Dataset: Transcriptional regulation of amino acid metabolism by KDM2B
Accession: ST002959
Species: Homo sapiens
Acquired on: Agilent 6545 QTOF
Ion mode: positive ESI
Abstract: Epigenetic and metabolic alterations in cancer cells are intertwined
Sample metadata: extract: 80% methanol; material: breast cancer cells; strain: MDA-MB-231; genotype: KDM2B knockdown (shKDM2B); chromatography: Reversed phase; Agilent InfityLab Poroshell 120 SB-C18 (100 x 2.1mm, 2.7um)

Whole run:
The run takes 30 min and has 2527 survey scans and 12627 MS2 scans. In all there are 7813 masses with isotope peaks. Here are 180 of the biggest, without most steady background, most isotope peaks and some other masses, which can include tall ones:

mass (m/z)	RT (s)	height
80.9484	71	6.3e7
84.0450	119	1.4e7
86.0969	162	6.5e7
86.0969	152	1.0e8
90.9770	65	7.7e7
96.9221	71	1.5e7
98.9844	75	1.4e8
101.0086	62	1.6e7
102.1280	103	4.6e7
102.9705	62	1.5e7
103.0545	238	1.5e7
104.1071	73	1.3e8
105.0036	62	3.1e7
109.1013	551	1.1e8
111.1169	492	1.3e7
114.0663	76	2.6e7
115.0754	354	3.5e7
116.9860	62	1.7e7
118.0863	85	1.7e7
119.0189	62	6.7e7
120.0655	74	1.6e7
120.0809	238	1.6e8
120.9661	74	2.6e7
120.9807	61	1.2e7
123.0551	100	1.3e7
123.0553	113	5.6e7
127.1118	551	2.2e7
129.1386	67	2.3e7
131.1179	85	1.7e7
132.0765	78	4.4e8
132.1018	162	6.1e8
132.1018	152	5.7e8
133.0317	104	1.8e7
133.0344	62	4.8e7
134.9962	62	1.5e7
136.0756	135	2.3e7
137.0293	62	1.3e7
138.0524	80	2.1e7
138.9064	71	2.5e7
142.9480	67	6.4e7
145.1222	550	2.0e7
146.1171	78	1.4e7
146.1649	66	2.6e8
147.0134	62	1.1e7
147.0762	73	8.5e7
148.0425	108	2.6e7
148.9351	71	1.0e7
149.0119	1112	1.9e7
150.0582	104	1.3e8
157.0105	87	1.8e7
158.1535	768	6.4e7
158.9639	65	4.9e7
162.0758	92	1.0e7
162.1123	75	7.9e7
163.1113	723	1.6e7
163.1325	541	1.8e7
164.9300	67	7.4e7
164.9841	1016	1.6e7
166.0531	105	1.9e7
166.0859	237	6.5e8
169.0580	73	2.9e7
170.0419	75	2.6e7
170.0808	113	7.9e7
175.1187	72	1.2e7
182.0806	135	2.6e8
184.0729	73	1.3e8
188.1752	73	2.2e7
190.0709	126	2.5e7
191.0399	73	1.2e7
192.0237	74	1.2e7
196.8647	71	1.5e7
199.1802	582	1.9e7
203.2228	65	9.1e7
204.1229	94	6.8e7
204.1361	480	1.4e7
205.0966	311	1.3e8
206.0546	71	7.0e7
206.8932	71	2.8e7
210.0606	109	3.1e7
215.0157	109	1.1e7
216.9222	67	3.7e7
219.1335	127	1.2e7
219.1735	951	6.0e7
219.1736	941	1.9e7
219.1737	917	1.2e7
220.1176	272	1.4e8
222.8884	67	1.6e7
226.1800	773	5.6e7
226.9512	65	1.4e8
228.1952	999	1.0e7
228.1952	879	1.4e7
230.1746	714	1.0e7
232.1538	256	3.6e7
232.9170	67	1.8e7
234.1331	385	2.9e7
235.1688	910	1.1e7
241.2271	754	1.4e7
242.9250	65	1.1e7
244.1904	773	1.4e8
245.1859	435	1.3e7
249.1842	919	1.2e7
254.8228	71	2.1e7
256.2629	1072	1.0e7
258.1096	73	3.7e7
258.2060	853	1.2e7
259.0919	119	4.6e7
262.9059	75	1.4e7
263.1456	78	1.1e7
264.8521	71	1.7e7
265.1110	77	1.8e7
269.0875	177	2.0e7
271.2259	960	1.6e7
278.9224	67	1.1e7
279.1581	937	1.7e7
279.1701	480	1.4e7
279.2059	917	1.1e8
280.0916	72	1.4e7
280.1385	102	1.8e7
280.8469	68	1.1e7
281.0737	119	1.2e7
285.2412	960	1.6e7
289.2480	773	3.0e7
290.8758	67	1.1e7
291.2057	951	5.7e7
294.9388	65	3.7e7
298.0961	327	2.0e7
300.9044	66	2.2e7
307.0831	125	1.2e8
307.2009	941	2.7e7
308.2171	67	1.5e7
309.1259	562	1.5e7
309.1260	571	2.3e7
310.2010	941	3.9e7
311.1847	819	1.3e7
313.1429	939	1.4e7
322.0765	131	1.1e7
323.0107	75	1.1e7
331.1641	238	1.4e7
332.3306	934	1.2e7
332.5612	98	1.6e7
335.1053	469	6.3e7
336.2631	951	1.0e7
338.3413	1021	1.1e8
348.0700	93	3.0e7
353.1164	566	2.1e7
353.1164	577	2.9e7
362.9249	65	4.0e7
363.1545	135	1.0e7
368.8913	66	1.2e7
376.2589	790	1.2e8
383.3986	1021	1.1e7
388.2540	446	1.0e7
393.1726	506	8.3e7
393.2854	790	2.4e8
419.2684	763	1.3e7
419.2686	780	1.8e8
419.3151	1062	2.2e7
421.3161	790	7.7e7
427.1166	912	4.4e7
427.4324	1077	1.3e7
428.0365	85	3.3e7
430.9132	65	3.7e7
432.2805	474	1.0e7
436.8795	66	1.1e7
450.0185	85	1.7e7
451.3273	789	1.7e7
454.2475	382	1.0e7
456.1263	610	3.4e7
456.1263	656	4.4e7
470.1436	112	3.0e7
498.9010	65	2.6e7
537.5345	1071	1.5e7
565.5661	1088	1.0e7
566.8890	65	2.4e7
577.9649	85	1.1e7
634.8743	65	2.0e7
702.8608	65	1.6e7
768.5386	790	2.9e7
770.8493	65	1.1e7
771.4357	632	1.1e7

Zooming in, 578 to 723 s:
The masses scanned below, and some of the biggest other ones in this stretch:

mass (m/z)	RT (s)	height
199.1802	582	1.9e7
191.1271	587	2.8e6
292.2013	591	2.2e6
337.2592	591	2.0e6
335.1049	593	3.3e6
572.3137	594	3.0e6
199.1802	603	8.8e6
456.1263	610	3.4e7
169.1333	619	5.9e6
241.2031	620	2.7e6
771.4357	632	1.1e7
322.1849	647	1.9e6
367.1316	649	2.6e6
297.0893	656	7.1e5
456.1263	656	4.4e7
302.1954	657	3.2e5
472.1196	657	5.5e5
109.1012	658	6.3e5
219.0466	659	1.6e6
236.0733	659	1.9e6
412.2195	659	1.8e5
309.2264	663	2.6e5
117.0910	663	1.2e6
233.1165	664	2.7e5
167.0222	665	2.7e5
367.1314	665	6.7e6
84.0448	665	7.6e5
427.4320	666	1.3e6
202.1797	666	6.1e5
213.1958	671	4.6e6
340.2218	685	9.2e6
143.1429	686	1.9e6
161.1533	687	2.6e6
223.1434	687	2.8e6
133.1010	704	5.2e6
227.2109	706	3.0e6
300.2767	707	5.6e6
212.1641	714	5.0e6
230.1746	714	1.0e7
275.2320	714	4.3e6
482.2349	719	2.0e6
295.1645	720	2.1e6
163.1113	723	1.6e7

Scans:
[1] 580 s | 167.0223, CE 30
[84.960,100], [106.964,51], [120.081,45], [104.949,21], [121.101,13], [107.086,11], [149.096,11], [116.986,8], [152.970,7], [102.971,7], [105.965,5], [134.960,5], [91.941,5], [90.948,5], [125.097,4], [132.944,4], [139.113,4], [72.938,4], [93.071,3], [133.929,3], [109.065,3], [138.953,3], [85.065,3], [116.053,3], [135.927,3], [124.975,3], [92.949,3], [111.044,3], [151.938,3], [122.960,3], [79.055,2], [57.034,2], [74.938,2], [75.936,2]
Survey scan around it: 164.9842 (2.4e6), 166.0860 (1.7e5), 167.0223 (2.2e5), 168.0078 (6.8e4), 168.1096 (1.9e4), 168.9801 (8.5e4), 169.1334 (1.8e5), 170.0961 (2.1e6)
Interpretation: Likely inorganic or metal-containing ion.

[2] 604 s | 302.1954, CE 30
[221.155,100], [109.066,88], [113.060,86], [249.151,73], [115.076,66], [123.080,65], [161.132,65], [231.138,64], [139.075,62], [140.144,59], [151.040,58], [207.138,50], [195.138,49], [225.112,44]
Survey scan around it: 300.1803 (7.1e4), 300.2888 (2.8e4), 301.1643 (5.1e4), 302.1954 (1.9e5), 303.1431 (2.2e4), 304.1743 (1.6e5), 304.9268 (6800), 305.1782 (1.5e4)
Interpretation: The ion is C15H28NO5+.
Annotated peaks: 231.138: C15H19O2+ | 225.112: C12H17O4+ | 221.155: C14H21O2+ | 207.138: C13H19O2+ | 151.040: C8H7O3+ | 139.075: C8H11O2+ | 123.080: C8H11O+ | 115.076: C6H11O2+ | 113.060: C6H9O2+ | 109.066: C7H9O+

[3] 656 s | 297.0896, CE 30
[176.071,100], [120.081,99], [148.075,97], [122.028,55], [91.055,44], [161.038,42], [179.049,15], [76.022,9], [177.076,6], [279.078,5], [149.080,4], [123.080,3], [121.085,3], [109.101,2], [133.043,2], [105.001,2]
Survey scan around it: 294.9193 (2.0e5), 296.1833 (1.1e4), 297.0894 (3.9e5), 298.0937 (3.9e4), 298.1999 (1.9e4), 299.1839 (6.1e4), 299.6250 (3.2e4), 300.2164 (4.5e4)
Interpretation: C13H17N2O4S+; most likely C13H16N2O4S as [M+H]+. No structure assigned.
Annotated peaks: 179.049: C5H11N2O3S+ | 176.071: C10H10NO2+ | 122.028: C3H8NO2S+ | 120.081: C8H10N+ | 91.055: C7H7+ | 76.022: C2H6NS+
Possible structures for C13H16N2O4S [M+H]+ (probability): O=C(Cc1ccccc1)NCC(=O)NC(CS)C(=O)O (in silico), p=22% | none of these, p=78%

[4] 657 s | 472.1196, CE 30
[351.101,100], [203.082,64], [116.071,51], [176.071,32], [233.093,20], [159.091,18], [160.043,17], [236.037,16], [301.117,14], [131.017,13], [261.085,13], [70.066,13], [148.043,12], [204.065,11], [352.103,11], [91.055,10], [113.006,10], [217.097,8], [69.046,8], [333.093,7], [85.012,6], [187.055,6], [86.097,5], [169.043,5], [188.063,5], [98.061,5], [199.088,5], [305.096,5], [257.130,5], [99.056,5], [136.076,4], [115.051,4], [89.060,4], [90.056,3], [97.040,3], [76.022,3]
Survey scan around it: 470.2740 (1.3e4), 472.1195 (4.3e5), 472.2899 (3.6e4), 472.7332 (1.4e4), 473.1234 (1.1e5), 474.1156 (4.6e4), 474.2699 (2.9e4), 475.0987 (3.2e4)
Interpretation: C19H26N3O7S2+; most likely C19H25N3O7S2 as [M+H]+. No structure assigned.
Annotated peaks: 351.101: C16H19N2O5S+ | 305.096: C15H17N2O3S+ | 261.085: C10H15NO7+• | 257.130: C15H17N2O2+ | 233.093: C12H13N2O3+ | 217.097: C12H13N2O2+ | 204.065: C11H10NO3+ | 203.082: C11H11N2O2+ | 199.088: C12H11N2O+ | 176.071: C10H10NO2+ | 169.043: C7H9N2OS+ | 160.043: C6H10NO2S+ | 159.091: C10H11N2+ | 148.043: C5H10NO2S+ | 131.017: C5H7O2S+ | 116.071: C5H10NO2+ | 113.006: C5H5OS+ | 99.056: C4H7N2O+ | 98.061: C5H8NO+ | 91.055: C7H7+ | 86.097: C5H12N+ | 85.012: C4H5S+ | 70.066: C4H8N+ | 69.046: C3H5N2+
Possible structures for C19H25N3O7S2 [M+H]+ (probability): CC1(C)C(C(=O)O)NC(C(NC(=O)Cc2ccccc2)C(=O)NC(CS)C(=O)O)S1=O (in silico), p=21% | none of these, p=79%

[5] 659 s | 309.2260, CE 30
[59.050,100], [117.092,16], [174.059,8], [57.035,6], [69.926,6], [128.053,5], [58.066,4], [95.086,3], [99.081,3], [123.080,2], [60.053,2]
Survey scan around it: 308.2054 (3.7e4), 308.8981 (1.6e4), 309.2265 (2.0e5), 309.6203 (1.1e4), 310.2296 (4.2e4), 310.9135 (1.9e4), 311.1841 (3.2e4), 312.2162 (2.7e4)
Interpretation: C15H33O6+; most likely C15H32O6 as [M+H]+. No structure assigned.
Annotated peaks: 117.092: C6H13O2+ | 59.050: C3H7O+ | 57.035: C3H5O+
Possible structures for C15H32O6 [M+H]+ (probability): PPG (5), CC(O)COC(C)COC(C)COC(C)COC(C)CO, p=28% | CC(O)COCC(C)OC(C)COCC(C)OC(C)CO, p=8% | CC(O)COC(C)COCC(C)OCC(C)OCC(C)O, p=4% | OCCCOCCCOCCCOCCCOCCCO, p=3% | none of these, p=57%

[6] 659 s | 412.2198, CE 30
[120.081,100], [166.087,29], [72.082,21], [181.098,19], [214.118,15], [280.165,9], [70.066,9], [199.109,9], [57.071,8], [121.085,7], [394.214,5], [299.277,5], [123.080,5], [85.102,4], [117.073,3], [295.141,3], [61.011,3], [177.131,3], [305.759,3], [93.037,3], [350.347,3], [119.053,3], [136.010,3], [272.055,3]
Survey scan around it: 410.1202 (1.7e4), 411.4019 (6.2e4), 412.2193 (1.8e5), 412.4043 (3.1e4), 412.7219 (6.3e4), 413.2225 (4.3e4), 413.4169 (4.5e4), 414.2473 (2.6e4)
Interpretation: Fragments with one fitting formula: 120.081 C8H10N+, 72.082 C4H10N+, 70.066 C4H8N+.

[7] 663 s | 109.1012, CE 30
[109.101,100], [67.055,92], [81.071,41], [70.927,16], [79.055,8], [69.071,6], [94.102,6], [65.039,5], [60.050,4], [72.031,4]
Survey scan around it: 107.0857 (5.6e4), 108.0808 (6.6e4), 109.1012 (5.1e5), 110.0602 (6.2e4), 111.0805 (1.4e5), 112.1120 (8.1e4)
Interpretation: The ion is C8H13+.
Annotated peaks: 109.101: C8H13+ precursor | 81.071: C6H9+ (loss of C2H4) | 79.055: C6H7+ (loss of C2H6) | 69.071: C5H9+ (loss of C3H4) | 67.055: C5H7+ (loss of C3H6) | 65.039: C5H5+ (loss of C3H8)

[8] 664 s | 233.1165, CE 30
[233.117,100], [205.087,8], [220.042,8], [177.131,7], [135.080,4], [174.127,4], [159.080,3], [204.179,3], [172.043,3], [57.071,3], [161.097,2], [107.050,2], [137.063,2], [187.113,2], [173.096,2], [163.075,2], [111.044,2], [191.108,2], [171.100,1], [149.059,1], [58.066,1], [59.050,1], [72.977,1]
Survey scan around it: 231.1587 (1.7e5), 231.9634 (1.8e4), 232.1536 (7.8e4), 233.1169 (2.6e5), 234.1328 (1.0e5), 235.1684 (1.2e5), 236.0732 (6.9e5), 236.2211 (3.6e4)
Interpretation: Ion formula probably C14H17O3+. A better scan would help confirm this.

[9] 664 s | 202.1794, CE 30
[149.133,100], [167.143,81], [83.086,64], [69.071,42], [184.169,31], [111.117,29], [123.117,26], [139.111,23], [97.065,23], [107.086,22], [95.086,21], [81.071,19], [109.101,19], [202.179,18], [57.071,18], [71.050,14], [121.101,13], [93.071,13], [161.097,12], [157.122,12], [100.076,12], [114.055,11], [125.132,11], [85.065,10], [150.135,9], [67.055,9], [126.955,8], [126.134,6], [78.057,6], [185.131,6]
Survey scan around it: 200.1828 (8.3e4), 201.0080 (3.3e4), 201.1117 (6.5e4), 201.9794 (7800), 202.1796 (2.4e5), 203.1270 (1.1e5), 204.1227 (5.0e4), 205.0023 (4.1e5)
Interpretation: The ion is C11H24NO2+.
Annotated peaks: 202.179: C11H24NO2+ precursor | 167.143: C11H19O+ (loss of H2O + NH3) | 157.122: C9H17O2+ (loss of C2H7N) | 149.133: C11H17+ (loss of 2 H2O + NH3) | 139.111: C9H15O+ | 125.132: C9H17+ (loss of C2H7NO2) | 123.117: C9H15+ | 121.101: C9H13+ | 111.117: C8H15+ (loss of C3H9NO2) | 109.101: C8H13+ | 107.086: C8H11+ | 100.076: C5H10NO+ | 97.065: C6H9O+ | 95.086: C7H11+ | 93.071: C7H9+ | 85.065: C5H9O+ | 83.086: C6H11+ | 81.071: C6H9+ | 71.050: C4H7O+ | 69.071: C5H9+ | 67.055: C5H7+ | 57.071: C4H9+

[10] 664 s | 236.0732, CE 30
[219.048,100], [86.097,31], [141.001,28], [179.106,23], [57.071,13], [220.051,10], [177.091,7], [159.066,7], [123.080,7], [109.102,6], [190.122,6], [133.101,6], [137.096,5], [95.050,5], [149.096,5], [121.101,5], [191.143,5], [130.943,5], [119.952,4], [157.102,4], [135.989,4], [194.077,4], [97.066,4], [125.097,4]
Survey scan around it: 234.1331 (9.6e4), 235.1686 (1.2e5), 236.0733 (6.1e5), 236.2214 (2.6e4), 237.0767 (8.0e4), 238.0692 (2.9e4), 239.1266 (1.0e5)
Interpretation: [M+NH4]+ of C12H10O2S; best candidate, uncertain: Diphenylsulfone, O=S(=O)(c1ccccc1)c1ccccc1.
Annotated peaks: 219.048: C12H11O2S+ (loss of NH3) | 177.091: C11H13O2+ (loss of CHNS) | 149.096: C10H13O+ (loss of C2HNOS) | 141.001: C6H5O2S+ (loss of C6H9N) | 137.096: C9H13O+ (loss of C3HNOS) | 133.101: C10H13+ | 123.080: C8H11O+ | 121.101: C9H13+ | 95.050: C6H7O+ | 57.071: C4H9+
Possible structures for C12H10O2S [M+NH4]+ (probability): Diphenylsulfone, O=S(=O)(c1ccccc1)c1ccccc1, p=53% | none of these, p=47%

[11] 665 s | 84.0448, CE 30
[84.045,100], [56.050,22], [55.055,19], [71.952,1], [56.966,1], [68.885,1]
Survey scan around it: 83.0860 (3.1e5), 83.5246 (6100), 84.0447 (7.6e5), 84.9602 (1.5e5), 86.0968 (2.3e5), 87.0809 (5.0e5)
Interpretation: Precursor loses CO to 56.050. Fragments with one fitting formula: 56.050 C3H6N+.

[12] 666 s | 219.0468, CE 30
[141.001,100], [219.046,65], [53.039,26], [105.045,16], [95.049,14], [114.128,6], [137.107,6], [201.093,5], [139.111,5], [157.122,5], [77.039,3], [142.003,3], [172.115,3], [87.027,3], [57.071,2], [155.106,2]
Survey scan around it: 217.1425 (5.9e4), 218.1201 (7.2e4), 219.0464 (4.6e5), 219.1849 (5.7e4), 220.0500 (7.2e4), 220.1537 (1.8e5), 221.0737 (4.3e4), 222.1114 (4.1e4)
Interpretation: Comes out with scan 10, and the two masses fit one molecule, C12H10O2S, as [M+NH4]+ there and [M+H]+ here. Without that clue: Formula candidates: C12H11O2S+ 0.60. If C12H11O2S+: fragments: 141.001 C6H5O2S+, 95.049 C6H7O+, 53.039 C4H5+. Precursor loses C6H6 to 141.001.

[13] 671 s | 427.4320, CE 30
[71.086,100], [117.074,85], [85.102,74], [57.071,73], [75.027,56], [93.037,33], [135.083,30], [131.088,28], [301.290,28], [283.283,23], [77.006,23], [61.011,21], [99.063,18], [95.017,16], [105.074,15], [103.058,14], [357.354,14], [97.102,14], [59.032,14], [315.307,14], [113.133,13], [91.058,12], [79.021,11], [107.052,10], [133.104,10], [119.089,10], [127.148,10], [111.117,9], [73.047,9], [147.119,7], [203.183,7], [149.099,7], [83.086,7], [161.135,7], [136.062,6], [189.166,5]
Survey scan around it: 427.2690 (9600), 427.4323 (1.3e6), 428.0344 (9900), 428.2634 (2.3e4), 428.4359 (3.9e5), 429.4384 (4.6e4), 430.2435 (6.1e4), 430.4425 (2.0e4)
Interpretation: Fragments with one fitting formula: 136.062 C5H6N5+, 127.148 C9H19+, 113.133 C8H17+, 111.117 C8H15+, 97.102 C7H13+, 85.102 C6H13+, 83.086 C6H11+, 71.086 C5H11+.

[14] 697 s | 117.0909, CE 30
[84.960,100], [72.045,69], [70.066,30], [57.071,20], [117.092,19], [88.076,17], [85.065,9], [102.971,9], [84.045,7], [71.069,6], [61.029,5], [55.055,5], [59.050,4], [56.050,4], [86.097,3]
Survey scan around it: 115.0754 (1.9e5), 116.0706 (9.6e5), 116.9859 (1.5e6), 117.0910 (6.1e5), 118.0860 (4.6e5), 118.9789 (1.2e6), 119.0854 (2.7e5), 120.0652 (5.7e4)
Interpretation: Fragments with one fitting formula: 88.076 C4H10NO+, 85.065 C5H9O+, 72.045 C3H6NO+, 61.029 C2H5O2+. The spectrum may be mixed.

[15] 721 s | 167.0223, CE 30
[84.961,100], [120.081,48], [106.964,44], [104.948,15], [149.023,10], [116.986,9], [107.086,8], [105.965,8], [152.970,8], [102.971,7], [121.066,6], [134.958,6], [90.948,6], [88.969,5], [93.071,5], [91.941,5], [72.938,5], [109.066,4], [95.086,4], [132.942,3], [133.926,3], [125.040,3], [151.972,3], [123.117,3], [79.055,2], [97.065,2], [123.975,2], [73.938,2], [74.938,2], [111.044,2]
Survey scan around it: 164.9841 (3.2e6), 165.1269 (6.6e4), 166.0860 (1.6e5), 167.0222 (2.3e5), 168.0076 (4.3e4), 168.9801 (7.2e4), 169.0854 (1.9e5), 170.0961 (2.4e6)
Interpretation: Likely inorganic or metal-containing ion.

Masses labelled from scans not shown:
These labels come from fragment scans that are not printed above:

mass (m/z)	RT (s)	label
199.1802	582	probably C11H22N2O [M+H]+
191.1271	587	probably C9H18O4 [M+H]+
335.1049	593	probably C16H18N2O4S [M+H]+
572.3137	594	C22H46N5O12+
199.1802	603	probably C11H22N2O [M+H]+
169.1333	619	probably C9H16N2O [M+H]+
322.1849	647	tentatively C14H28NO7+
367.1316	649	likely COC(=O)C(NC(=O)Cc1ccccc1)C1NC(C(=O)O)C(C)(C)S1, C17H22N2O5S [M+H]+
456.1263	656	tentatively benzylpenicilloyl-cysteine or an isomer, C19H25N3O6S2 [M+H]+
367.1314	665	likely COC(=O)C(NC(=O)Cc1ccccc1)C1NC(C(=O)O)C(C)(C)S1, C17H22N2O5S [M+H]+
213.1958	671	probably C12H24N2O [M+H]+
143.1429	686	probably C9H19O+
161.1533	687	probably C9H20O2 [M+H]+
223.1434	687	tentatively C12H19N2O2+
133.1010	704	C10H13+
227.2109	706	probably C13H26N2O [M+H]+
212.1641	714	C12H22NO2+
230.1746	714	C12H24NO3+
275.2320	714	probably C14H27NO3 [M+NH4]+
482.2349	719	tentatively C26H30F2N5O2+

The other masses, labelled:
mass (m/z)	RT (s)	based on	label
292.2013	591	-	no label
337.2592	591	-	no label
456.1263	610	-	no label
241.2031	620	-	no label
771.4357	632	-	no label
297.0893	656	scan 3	probably C13H16N2O4S [M+H]+
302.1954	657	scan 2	C15H28NO5+
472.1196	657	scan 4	probably C19H25N3O7S2 [M+H]+
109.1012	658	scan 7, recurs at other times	C8H13+ (perhaps background, or a peak's tail)
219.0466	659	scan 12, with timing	probably [M+H]+ of the molecule that gives 236.0733 (tentatively Diphenylsulfone), usually a lab contaminant
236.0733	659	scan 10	tentatively Diphenylsulfone, C12H10O2S [M+NH4]+, usually a lab contaminant
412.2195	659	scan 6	no label
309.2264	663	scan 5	probably C15H32O6 [M+H]+
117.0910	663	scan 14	no label
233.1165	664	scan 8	tentatively C14H17O3+
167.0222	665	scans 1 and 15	probably an inorganic or metal-containing ion
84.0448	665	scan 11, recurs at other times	no label (perhaps background, or a peak's tail)
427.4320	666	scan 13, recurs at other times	no label (perhaps background, or a peak's tail)
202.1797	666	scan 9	C11H24NO2+
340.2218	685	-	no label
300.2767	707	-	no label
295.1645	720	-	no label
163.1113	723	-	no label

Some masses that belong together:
- At 659 s, 2 masses probably come from one molecule, tentatively Diphenylsulfone (C12H10O2S), usually a lab contaminant: 236.0733 [M+NH4]+ and 219.0466 [M+H]+.